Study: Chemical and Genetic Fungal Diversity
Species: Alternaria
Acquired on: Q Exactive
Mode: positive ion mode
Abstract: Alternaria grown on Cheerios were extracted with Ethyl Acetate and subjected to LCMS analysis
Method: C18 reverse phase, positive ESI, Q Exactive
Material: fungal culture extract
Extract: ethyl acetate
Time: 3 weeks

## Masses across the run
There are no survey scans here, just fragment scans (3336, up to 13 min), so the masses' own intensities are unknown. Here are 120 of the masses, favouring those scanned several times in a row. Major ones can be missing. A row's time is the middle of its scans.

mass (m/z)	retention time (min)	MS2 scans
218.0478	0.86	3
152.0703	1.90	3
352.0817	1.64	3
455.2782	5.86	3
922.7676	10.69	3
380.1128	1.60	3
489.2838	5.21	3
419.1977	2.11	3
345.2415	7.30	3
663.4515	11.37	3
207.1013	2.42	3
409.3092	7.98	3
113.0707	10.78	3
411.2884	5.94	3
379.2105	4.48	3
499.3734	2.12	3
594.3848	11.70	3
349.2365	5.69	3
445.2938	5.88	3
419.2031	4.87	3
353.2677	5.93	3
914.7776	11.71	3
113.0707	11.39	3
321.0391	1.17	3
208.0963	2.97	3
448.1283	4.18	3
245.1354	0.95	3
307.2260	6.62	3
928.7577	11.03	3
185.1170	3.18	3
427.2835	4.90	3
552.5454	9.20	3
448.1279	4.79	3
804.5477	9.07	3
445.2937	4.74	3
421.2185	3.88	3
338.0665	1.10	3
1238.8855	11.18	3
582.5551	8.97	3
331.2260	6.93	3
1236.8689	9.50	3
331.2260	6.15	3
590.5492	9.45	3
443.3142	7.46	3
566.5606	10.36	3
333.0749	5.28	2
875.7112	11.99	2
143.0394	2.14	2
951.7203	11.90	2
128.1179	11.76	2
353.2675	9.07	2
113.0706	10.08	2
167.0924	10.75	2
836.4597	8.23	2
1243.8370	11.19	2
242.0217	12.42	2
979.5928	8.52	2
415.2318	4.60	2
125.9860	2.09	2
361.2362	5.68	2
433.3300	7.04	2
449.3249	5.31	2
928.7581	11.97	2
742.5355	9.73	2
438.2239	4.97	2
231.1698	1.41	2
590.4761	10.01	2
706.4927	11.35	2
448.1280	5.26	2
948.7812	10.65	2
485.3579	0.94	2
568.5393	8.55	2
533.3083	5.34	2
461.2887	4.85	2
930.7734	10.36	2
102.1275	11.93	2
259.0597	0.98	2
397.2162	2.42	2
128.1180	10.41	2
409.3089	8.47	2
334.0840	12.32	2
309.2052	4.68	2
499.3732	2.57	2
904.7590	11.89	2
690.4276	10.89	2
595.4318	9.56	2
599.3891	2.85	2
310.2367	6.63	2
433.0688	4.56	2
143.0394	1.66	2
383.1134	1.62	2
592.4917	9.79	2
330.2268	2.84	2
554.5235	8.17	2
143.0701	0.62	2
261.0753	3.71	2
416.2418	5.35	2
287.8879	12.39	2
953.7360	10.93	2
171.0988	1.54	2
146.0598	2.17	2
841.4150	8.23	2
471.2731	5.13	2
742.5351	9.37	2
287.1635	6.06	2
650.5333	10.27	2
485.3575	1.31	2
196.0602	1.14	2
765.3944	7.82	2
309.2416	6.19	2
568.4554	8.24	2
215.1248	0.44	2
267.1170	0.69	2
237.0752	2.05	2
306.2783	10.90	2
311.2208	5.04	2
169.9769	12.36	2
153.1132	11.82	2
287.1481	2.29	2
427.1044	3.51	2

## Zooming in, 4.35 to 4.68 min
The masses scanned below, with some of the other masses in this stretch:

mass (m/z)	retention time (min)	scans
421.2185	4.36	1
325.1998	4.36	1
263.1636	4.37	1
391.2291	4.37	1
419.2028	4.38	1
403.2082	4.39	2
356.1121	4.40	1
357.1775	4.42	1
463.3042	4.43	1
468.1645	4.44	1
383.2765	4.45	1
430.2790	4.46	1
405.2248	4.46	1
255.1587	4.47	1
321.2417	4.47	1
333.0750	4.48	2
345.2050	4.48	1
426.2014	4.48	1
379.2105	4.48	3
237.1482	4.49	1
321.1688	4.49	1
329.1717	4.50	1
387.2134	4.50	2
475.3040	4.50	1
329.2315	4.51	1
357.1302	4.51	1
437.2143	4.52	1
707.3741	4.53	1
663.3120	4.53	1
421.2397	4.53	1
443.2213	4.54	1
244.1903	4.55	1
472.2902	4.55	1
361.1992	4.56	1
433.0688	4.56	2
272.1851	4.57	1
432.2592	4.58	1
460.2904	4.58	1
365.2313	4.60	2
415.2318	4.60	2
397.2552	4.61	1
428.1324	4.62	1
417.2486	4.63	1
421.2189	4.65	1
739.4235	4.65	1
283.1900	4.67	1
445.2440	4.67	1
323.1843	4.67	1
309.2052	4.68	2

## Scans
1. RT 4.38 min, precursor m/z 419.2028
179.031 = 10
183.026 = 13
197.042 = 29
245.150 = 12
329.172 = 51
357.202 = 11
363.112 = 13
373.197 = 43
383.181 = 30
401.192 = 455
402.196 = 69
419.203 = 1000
C21H32NaO7+; most likely C21H32O7 as [M+Na]+. No structure assigned.
Assigned peaks:
  419.203 = C21H32NaO7+ precursor
  401.192 = C21H30NaO6+ (loss of H2O)
  373.197 = C20H30NaO5+ (loss of CH2O2)
  329.172 = C18H26NaO4+ (loss of C3H6O3)
  197.042 = C7H10NaO5+

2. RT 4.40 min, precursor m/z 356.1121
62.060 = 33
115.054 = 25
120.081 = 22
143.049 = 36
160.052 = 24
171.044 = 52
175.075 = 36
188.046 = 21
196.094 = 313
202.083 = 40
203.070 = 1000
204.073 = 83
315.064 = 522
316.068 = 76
Ion formula C19H18NO6+; adduct and structure open.
Assigned peaks:
  203.070 = C12H11O3+
  171.044 = C11H7O2+

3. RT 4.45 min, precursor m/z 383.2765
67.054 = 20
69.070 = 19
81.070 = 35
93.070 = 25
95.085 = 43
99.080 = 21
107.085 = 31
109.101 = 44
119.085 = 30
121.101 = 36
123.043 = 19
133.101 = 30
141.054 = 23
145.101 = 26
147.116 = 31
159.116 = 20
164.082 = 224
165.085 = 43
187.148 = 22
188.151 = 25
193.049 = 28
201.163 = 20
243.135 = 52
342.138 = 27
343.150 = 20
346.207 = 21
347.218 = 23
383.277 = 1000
Small ions: 159.116 C12H15+, 147.116 C11H15+, 145.101 C11H13+, 141.054 C7H9O3+, 133.101 C10H13+, 123.043 C7H7O2+, 119.085 C9H11+, 109.101 C8H13+, 107.085 C8H11+, 99.080 C6H11O+, 95.085 C7H11+, 93.070 C7H9+, 81.070 C6H9+, 69.070 C5H9+, 67.054 C5H7+.

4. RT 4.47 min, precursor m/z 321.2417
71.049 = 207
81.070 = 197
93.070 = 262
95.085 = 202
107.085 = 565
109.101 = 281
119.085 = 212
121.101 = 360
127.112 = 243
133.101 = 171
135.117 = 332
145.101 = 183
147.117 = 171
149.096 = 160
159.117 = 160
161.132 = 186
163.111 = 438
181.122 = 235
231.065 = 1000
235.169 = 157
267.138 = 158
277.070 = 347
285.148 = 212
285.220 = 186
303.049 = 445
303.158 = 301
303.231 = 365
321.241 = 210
Ion formula C20H33O3+; adduct and structure open.
Assigned peaks:
  321.241 = C20H33O3+ precursor
  303.231 = C20H31O2+ (loss of H2O)
  285.220 = C20H29O+ (loss of 2 H2O)
  235.169 = C15H23O2+ (loss of C5H10O)
  181.122 = C11H17O2+
  163.111 = C11H15O+
  161.132 = C12H17+
  159.117 = C12H15+
  149.096 = C10H13O+
  147.117 = C11H15+
  145.101 = C11H13+
  135.117 = C10H15+
  133.101 = C10H13+
  127.112 = C8H15O+
  119.085 = C9H11+
  109.101 = C8H13+
  107.085 = C8H11+
  95.085 = C7H11+
  93.070 = C7H9+
  81.070 = C6H9+
  71.049 = C4H7O+

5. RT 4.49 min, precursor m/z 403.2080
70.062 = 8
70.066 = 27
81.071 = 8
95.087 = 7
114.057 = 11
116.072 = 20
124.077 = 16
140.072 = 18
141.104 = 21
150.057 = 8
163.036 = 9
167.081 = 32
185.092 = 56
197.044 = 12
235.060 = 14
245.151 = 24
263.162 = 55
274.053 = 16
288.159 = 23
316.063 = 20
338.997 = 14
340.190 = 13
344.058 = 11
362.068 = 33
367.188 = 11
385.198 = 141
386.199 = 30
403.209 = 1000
Precursor loses H2O to 385.198. Small ions: 167.081 C8H11N2O2+. Ranked ion formulas (unconfirmed): C19H27N6O4+ 0.42.

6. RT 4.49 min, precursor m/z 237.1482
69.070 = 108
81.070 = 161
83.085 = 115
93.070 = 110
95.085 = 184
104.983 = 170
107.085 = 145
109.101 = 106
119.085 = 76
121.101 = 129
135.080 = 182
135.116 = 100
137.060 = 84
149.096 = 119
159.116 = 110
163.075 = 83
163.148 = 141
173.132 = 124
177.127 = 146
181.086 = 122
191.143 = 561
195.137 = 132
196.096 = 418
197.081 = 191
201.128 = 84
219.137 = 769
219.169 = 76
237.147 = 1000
C14H21O3+; most likely C14H20O3 as [M+H]+. No structure assigned.
Assigned peaks:
  237.147 = C14H21O3+ precursor
  219.137 = C14H19O2+ (loss of H2O)
  201.128 = C14H17O+ (loss of 2 H2O)
  195.137 = C12H19O2+ (loss of C2H2O)
  191.143 = C13H19O+ (loss of CH2O2)
  181.086 = C10H13O3+ (loss of C4H8)
  177.127 = C12H17O+ (loss of C2H4O2)
  173.132 = C13H17+ (loss of CH2O2 + H2O)
  163.148 = C12H19+ (loss of C2H2O3)
  163.075 = C10H11O2+ (loss of C4H10O)
  159.116 = C12H15+ (loss of C2H6O3)
  149.096 = C10H13O+ (loss of C4H8O2)
  137.060 = C8H9O2+
  135.116 = C10H15+
  135.080 = C9H11O+
  119.085 = C9H11+
  109.101 = C8H13+
  107.085 = C8H11+
  95.085 = C7H11+
  93.070 = C7H9+
  83.085 = C6H11+
  81.070 = C6H9+
  69.070 = C5H9+

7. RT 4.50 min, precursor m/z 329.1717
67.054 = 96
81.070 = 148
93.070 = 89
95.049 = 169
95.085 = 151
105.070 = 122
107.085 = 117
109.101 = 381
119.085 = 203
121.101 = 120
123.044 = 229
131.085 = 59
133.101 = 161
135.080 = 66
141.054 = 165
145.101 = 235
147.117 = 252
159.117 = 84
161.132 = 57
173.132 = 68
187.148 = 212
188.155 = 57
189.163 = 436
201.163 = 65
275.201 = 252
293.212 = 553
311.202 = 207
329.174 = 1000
Small ions: 173.132 C13H17+, 161.132 C12H17+, 159.117 C12H15+, 147.117 C11H15+, 145.101 C11H13+, 141.054 C7H9O3+, 135.080 C9H11O+, 133.101 C10H13+, 131.085 C10H11+, 123.044 C7H7O2+, 119.085 C9H11+, 109.101 C8H13+, 107.085 C8H11+, 105.070 C8H9+, 95.085 C7H11+, 95.049 C6H7O+, 93.070 C7H9+, 81.070 C6H9+, 67.054 C5H7+.

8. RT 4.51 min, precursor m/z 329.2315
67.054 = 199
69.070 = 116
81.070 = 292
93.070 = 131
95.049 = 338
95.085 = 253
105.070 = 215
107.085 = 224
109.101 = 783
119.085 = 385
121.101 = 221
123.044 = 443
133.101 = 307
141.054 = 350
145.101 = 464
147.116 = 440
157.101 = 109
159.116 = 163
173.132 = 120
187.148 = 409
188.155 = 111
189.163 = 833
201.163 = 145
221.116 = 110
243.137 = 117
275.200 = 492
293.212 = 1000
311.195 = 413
Tentative composition C18H33O5+. A better scan would help confirm this.
Assigned peaks:
  275.200 = C18H27O2+ (loss of 3 H2O)
  201.163 = C15H21+
  173.132 = C13H17+
  159.116 = C12H15+
  157.101 = C12H13+
  147.116 = C11H15+
  145.101 = C11H13+
  141.054 = C7H9O3+
  133.101 = C10H13+
  123.044 = C7H7O2+
  119.085 = C9H11+
  109.101 = C8H13+
  107.085 = C8H11+
  105.070 = C8H9+
  95.085 = C7H11+
  95.049 = C6H7O+
  93.070 = C7H9+
  81.070 = C6H9+
  69.070 = C5H9+
  67.054 = C5H7+

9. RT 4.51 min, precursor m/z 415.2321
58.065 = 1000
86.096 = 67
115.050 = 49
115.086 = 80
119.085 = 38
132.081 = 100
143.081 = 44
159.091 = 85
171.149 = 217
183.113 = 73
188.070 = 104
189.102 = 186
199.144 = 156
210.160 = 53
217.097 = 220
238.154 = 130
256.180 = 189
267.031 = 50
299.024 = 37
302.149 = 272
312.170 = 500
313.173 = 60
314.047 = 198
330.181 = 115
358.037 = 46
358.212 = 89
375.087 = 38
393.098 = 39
[M+H]+ of C22H30N4O4. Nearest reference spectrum Tentoxin, CC(C)CC1NC(=O)C(C)N(C)C(=O)CNC(=O)C(=Cc2ccccc2)N(C)C1=O; the fit is partial, so an isomer is as likely.
Assigned peaks:
  358.212 = C20H28N3O3+ (loss of C2H3NO)
  330.181 = C18H24N3O3+ (loss of C4H7NO)
  312.170 = C18H22N3O2+
  302.149 = C16H20N3O3+
  256.180 = C16H22N3+
  238.154 = C12H20N3O2+
  217.097 = C12H13N2O2+
  210.160 = C11H20N3O+
  199.144 = C10H19N2O2+
  189.102 = C11H13N2O+
  188.070 = C11H10NO2+
  171.149 = C9H19N2O+
  143.081 = C6H11N2O2+
  132.081 = C9H10N+
  115.086 = C5H11N2O+
  86.096 = C5H12N+
  58.065 = C3H8N+

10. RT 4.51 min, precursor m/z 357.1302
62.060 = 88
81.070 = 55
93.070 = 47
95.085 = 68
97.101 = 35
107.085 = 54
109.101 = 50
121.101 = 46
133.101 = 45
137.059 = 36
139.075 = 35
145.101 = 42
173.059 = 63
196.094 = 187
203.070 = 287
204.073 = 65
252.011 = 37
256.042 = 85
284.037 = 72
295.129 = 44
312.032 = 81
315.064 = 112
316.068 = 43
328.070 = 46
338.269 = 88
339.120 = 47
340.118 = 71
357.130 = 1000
Precursor loses H2O to 339.120. Small ions: 145.101 C11H13+, 139.075 C8H11O2+, 133.101 C10H13+, 109.101 C8H13+, 107.085 C8H11+, 97.101 C7H13+, 95.085 C7H11+, 93.070 C7H9+, 81.070 C6H9+, 62.060 C2H8NO+.

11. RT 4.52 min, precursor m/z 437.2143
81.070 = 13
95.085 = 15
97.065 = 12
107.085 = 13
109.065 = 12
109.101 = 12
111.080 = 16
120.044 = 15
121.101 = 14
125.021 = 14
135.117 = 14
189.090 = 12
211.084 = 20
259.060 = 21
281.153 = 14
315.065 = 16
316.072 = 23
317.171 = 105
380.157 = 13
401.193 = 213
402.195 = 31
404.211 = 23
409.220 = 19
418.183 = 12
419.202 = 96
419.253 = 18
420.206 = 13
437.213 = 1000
Comes out with scan 9, and the two masses fit one molecule, C22H30N4O4, as [M+H]+ there and [M+Na]+ here. Likely Tentoxin, CC(C)CC1NC(=O)C(C)N(C)C(=O)CNC(=O)C(=Cc2ccccc2)N(C)C1=O or a close isomer (C22H30N4O4, [M+Na]+). Another ion of the same compound would help confirm this.
Assigned peaks:
  437.213 = C22H30N4NaO4+ precursor
  409.220 = C21H30N4NaO3+ (loss of CO)
  380.157 = C19H23N3NaO4+ (loss of C3H7N)
  317.171 = C17H26NaO4+
  281.153 = C19H21O2+
  211.084 = C11H12N2NaO+
  189.090 = C12H13O2+
  135.117 = C10H15+
  125.021 = C4H6NaO3+
  120.044 = C7H6NO+
  111.080 = C7H11O+
  109.101 = C8H13+
  109.065 = C7H9O+
  107.085 = C8H11+
  97.065 = C6H9O+
  95.085 = C7H11+
  81.070 = C6H9+

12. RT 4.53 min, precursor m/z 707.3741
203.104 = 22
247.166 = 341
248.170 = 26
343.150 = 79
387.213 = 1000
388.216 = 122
Ranked ion formulas (unconfirmed): C39H56NaO10+ 0.53. The first would be C39H56O10 as [M+Na]+. If C39H56NaO10+: fragment formulas: 387.213 C21H32NaO5+, 343.150 C18H24NaO5+, 247.166 C14H24NaO2+.

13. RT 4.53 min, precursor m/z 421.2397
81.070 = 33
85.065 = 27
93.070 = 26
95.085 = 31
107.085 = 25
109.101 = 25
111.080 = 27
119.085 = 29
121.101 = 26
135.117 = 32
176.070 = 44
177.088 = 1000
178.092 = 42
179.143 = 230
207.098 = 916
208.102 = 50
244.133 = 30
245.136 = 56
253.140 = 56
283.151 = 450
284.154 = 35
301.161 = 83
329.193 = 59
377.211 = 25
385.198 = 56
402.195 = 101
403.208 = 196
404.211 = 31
Likely COCOCN(COC)c1nc(N(COC)COC)nc(N(COC)COC)n1 (C16H32N6O7, [M+H]+).
Assigned peaks:
  329.193 = C13H25N6O4+ (loss of C3H8O3)
  301.161 = C11H21N6O4+
  245.136 = C8H17N6O3+
  207.098 = C8H11N6O+
  179.143 = C12H19O+
  177.088 = C7H9N6+
  176.070 = C10H10NO2+
Candidates for C16H32N6O7 [M+H]+, with the chance of each:
  COCOCN(COC)c1nc(N(COC)COC)nc(N(COC)COC)n1, p=0.73
  none of these, p=0.27

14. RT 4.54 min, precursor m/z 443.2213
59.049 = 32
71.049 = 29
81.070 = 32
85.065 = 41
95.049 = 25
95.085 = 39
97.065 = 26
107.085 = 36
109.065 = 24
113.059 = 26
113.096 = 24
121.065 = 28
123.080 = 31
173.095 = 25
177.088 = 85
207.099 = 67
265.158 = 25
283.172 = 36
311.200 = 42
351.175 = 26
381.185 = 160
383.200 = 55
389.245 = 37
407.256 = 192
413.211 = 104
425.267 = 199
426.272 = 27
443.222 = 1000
Comes out with scan 13, and the two masses fit one molecule, C16H32N6O7, as [M+H]+ there and [M+Na]+ here. The ion is then C16H32N6NaO7+.
Assigned peaks:
  443.222 = C16H32N6NaO7+ precursor
  413.211 = C15H30N6NaO6+ (loss of CH2O)
  383.200 = C14H28N6NaO5+ (loss of C2H4O2)
  381.185 = C14H26N6NaO5+ (loss of C2H6O2)
  351.175 = C13H24N6NaO4+ (loss of C3H8O3)
  283.172 = C8H23N6O5+
  173.095 = C12H13O+
  123.080 = C8H11O+
  121.065 = C8H9O+
  113.096 = C7H13O+
  113.059 = C6H9O2+
  109.065 = C7H9O+
  107.085 = C8H11+
  97.065 = C6H9O+
  95.085 = C7H11+
  95.049 = C6H7O+
  85.065 = C5H9O+
  81.070 = C6H9+
  71.049 = C4H7O+
  59.049 = C3H7O+

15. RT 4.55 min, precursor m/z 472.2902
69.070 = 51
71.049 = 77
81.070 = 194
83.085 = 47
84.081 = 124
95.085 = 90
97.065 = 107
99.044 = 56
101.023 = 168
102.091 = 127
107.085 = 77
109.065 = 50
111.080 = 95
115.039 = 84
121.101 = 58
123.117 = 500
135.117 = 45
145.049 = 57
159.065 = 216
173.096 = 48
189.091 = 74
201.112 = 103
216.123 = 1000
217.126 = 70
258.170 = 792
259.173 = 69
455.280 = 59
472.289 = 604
Tentative composition C24H42NO8+. A better scan would help confirm this.
Assigned peaks:
  472.289 = C24H42NO8+ precursor
  258.170 = C13H24NO4+
  216.123 = C10H18NO4+
  201.112 = C10H17O4+
  189.091 = C12H13O2+
  173.096 = C12H13O+
  159.065 = C7H11O4+
  145.049 = C6H9O4+
  135.117 = C10H15+
  123.117 = C9H15+
  115.039 = C5H7O3+
  111.080 = C7H11O+
  109.065 = C7H9O+
  107.085 = C8H11+
  102.091 = C5H12NO+
  101.023 = C4H5O3+
  99.044 = C5H7O2+
  97.065 = C6H9O+
  95.085 = C7H11+
  84.081 = C5H10N+
  83.085 = C6H11+
  81.070 = C6H9+
  71.049 = C4H7O+
  69.070 = C5H9+

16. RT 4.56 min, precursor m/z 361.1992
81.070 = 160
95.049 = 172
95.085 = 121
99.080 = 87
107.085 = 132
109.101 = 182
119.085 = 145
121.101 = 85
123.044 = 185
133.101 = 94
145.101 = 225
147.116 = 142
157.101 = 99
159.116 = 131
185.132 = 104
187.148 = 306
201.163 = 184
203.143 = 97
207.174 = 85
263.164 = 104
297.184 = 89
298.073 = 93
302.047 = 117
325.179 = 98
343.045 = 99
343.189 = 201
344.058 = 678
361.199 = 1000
Ion formula C21H29O5+; adduct and structure open.
Assigned peaks:
  361.199 = C21H29O5+ precursor
  343.189 = C21H27O4+ (loss of H2O)
  325.179 = C21H25O3+ (loss of 2 H2O)
  297.184 = C20H25O2+ (loss of CH2O2 + H2O)
  263.164 = C16H23O3+ (loss of C5H6O2)
  207.174 = C14H23O+
  203.143 = C14H19O+
  201.163 = C15H21+
  187.148 = C14H19+
  185.132 = C14H17+
  159.116 = C12H15+
  157.101 = C12H13+
  147.116 = C11H15+
  145.101 = C11H13+
  133.101 = C10H13+
  123.044 = C7H7O2+
  119.085 = C9H11+
  109.101 = C8H13+
  107.085 = C8H11+
  99.080 = C6H11O+
  95.085 = C7H11+
  95.049 = C6H7O+
  81.070 = C6H9+

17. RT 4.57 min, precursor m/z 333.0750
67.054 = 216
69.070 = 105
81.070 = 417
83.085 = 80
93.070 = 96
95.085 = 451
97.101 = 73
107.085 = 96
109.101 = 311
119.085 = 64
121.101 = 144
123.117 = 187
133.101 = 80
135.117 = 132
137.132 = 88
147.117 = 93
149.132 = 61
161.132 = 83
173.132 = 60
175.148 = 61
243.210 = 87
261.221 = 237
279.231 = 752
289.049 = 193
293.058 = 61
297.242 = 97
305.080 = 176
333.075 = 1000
Ion formula C20H13O5+; adduct and structure open. A better scan would help confirm this.

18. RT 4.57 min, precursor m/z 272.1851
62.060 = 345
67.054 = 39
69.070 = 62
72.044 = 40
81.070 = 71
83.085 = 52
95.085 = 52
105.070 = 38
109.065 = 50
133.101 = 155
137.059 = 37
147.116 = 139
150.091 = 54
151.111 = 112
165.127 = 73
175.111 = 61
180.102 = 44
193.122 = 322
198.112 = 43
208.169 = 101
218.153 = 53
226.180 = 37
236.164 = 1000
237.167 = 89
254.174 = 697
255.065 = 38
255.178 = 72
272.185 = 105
A weak lead: NAE 12:2;O2, C14H25NO4, [M+H]+.
Assigned peaks:
  272.185 = C14H26NO4+ precursor
  254.174 = C14H24NO3+ (loss of H2O)
  236.164 = C14H22NO2+ (loss of 2 H2O)
  218.153 = C14H20NO+ (loss of 3 H2O)
  208.169 = C13H22NO+ (loss of CH2O2 + H2O)
  198.112 = C10H16NO3+ (loss of C4H10O)
  193.122 = C12H17O2+
  175.111 = C12H15O+
  165.127 = C11H17O+
  151.111 = C10H15O+
  147.116 = C11H15+
  133.101 = C10H13+
  109.065 = C7H9O+
  95.085 = C7H11+
  83.085 = C6H11+
  81.070 = C6H9+
  69.070 = C5H9+
  62.060 = C2H8NO+

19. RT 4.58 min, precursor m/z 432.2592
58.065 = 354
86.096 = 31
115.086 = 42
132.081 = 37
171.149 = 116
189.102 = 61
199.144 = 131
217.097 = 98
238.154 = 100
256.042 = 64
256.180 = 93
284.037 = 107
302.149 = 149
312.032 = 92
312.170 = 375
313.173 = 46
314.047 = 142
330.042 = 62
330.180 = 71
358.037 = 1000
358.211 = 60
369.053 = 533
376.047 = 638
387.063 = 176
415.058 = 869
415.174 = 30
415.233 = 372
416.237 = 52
Elutes with scan 11, and the two masses fit one molecule, C22H30N4O4, as [M+Na]+ there and [M+NH4]+ here. The ion is then C22H34N5O4+.

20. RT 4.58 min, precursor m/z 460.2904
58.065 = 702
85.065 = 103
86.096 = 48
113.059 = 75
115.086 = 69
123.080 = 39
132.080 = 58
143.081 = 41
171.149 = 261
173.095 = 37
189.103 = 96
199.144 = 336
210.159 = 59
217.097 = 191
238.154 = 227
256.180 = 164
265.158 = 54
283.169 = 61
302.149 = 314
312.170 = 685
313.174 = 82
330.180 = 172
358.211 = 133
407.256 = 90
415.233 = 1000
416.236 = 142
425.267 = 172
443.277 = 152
Precursor loses C2H7N to 415.233. Small ions: 171.149 C9H19N2O+, 132.080 C9H10N+, 115.086 C5H11N2O+, 113.059 C6H9O2+, 85.065 C5H9O+, 58.065 C3H8N+. Ranked ion formulas (unconfirmed): C24H38N5O4+ 0.17.

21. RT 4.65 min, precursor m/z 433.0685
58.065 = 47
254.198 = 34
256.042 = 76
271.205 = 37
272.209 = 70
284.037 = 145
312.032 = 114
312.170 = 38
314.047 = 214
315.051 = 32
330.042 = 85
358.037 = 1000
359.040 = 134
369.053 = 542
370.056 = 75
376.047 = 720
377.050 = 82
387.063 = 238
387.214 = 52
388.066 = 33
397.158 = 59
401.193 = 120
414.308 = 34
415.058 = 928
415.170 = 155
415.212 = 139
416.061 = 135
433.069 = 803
Likely iron adduct ion: FeC18H21N2O7+.

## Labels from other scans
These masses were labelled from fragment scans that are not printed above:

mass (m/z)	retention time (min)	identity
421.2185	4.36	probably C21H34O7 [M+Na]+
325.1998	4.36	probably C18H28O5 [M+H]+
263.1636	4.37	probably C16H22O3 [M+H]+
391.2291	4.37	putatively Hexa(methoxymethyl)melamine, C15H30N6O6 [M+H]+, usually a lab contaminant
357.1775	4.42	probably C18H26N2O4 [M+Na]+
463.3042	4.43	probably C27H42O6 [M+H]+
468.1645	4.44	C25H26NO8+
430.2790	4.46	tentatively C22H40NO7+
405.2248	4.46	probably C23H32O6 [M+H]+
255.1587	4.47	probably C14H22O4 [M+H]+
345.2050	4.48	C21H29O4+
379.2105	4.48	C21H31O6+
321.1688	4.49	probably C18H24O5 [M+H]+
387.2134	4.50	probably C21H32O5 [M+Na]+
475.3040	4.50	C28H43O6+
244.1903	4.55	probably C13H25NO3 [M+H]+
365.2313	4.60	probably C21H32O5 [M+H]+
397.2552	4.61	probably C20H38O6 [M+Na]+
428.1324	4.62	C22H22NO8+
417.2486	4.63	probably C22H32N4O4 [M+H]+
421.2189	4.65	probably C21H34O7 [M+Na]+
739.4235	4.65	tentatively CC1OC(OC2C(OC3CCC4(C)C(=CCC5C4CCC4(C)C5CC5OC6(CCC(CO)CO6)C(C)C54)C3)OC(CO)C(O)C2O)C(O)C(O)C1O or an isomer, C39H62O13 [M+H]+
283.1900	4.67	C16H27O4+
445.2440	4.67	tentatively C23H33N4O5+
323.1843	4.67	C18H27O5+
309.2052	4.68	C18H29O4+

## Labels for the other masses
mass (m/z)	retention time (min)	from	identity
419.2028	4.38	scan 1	probably C21H32O7 [M+Na]+
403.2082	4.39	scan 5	unassigned
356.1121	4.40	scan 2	C19H18NO6+
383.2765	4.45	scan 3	unassigned
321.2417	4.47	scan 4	C20H33O3+
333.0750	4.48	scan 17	probably C20H13O5+
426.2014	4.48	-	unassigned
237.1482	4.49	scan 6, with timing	probably [M+H-H2O]+ of the molecule that gives 255.1587 (C14H22O4)
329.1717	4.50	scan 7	unassigned
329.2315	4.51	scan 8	tentatively C18H33O5+
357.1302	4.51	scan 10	unassigned
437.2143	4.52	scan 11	likely Tentoxin or an isomer, C22H30N4O4 [M+Na]+
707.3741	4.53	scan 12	unassigned
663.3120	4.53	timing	probably [2M+Na]+ of the molecule that gives 321.1688 (C18H24O5)
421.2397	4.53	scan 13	likely COCOCN(COC)c1nc(N(COC)COC)nc(N(COC)COC)n1, C16H32N6O7 [M+H]+, usually a lab contaminant
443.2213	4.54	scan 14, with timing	probably [M+Na]+ of the molecule that gives 421.2397 (likely COCOCN(COC)c1nc(N(COC)COC)nc(N(COC)COC)n1), usually a lab contaminant
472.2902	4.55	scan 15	tentatively C24H42NO8+
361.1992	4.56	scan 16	C21H29O5+
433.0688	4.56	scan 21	probably an iron adduct ion
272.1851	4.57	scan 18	tentatively NAE 12:2;O2, C14H25NO4 [M+H]+
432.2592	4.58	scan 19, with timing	probably [M+NH4]+ of the molecule that gives 437.2143 (likely Tentoxin or an isomer)
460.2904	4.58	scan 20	unassigned
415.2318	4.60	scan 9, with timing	probably [M+H]+ of the molecule that gives 437.2143 (likely Tentoxin or an isomer)

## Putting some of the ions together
- At 4.47 min, 2 masses probably come from one molecule, C14H22O4: 255.1587 [M+H]+ and 237.1482 [M+H-H2O]+.
- At 4.49 min, 2 masses probably come from one molecule, C18H24O5: 321.1688 [M+H]+ and 663.3120 [2M+Na]+.
- At 4.52 min, 3 masses probably come from one molecule, likely Tentoxin or an isomer (C22H30N4O4): 437.2143 [M+Na]+, 415.2318 [M+H]+ and 432.2592 [M+NH4]+.
- At 4.53 min, 2 masses probably come from one molecule, likely COCOCN(COC)c1nc(N(COC)COC)nc(N(COC)COC)n1 (C16H32N6O7), usually a lab contaminant: 421.2397 [M+H]+ and 443.2213 [M+Na]+.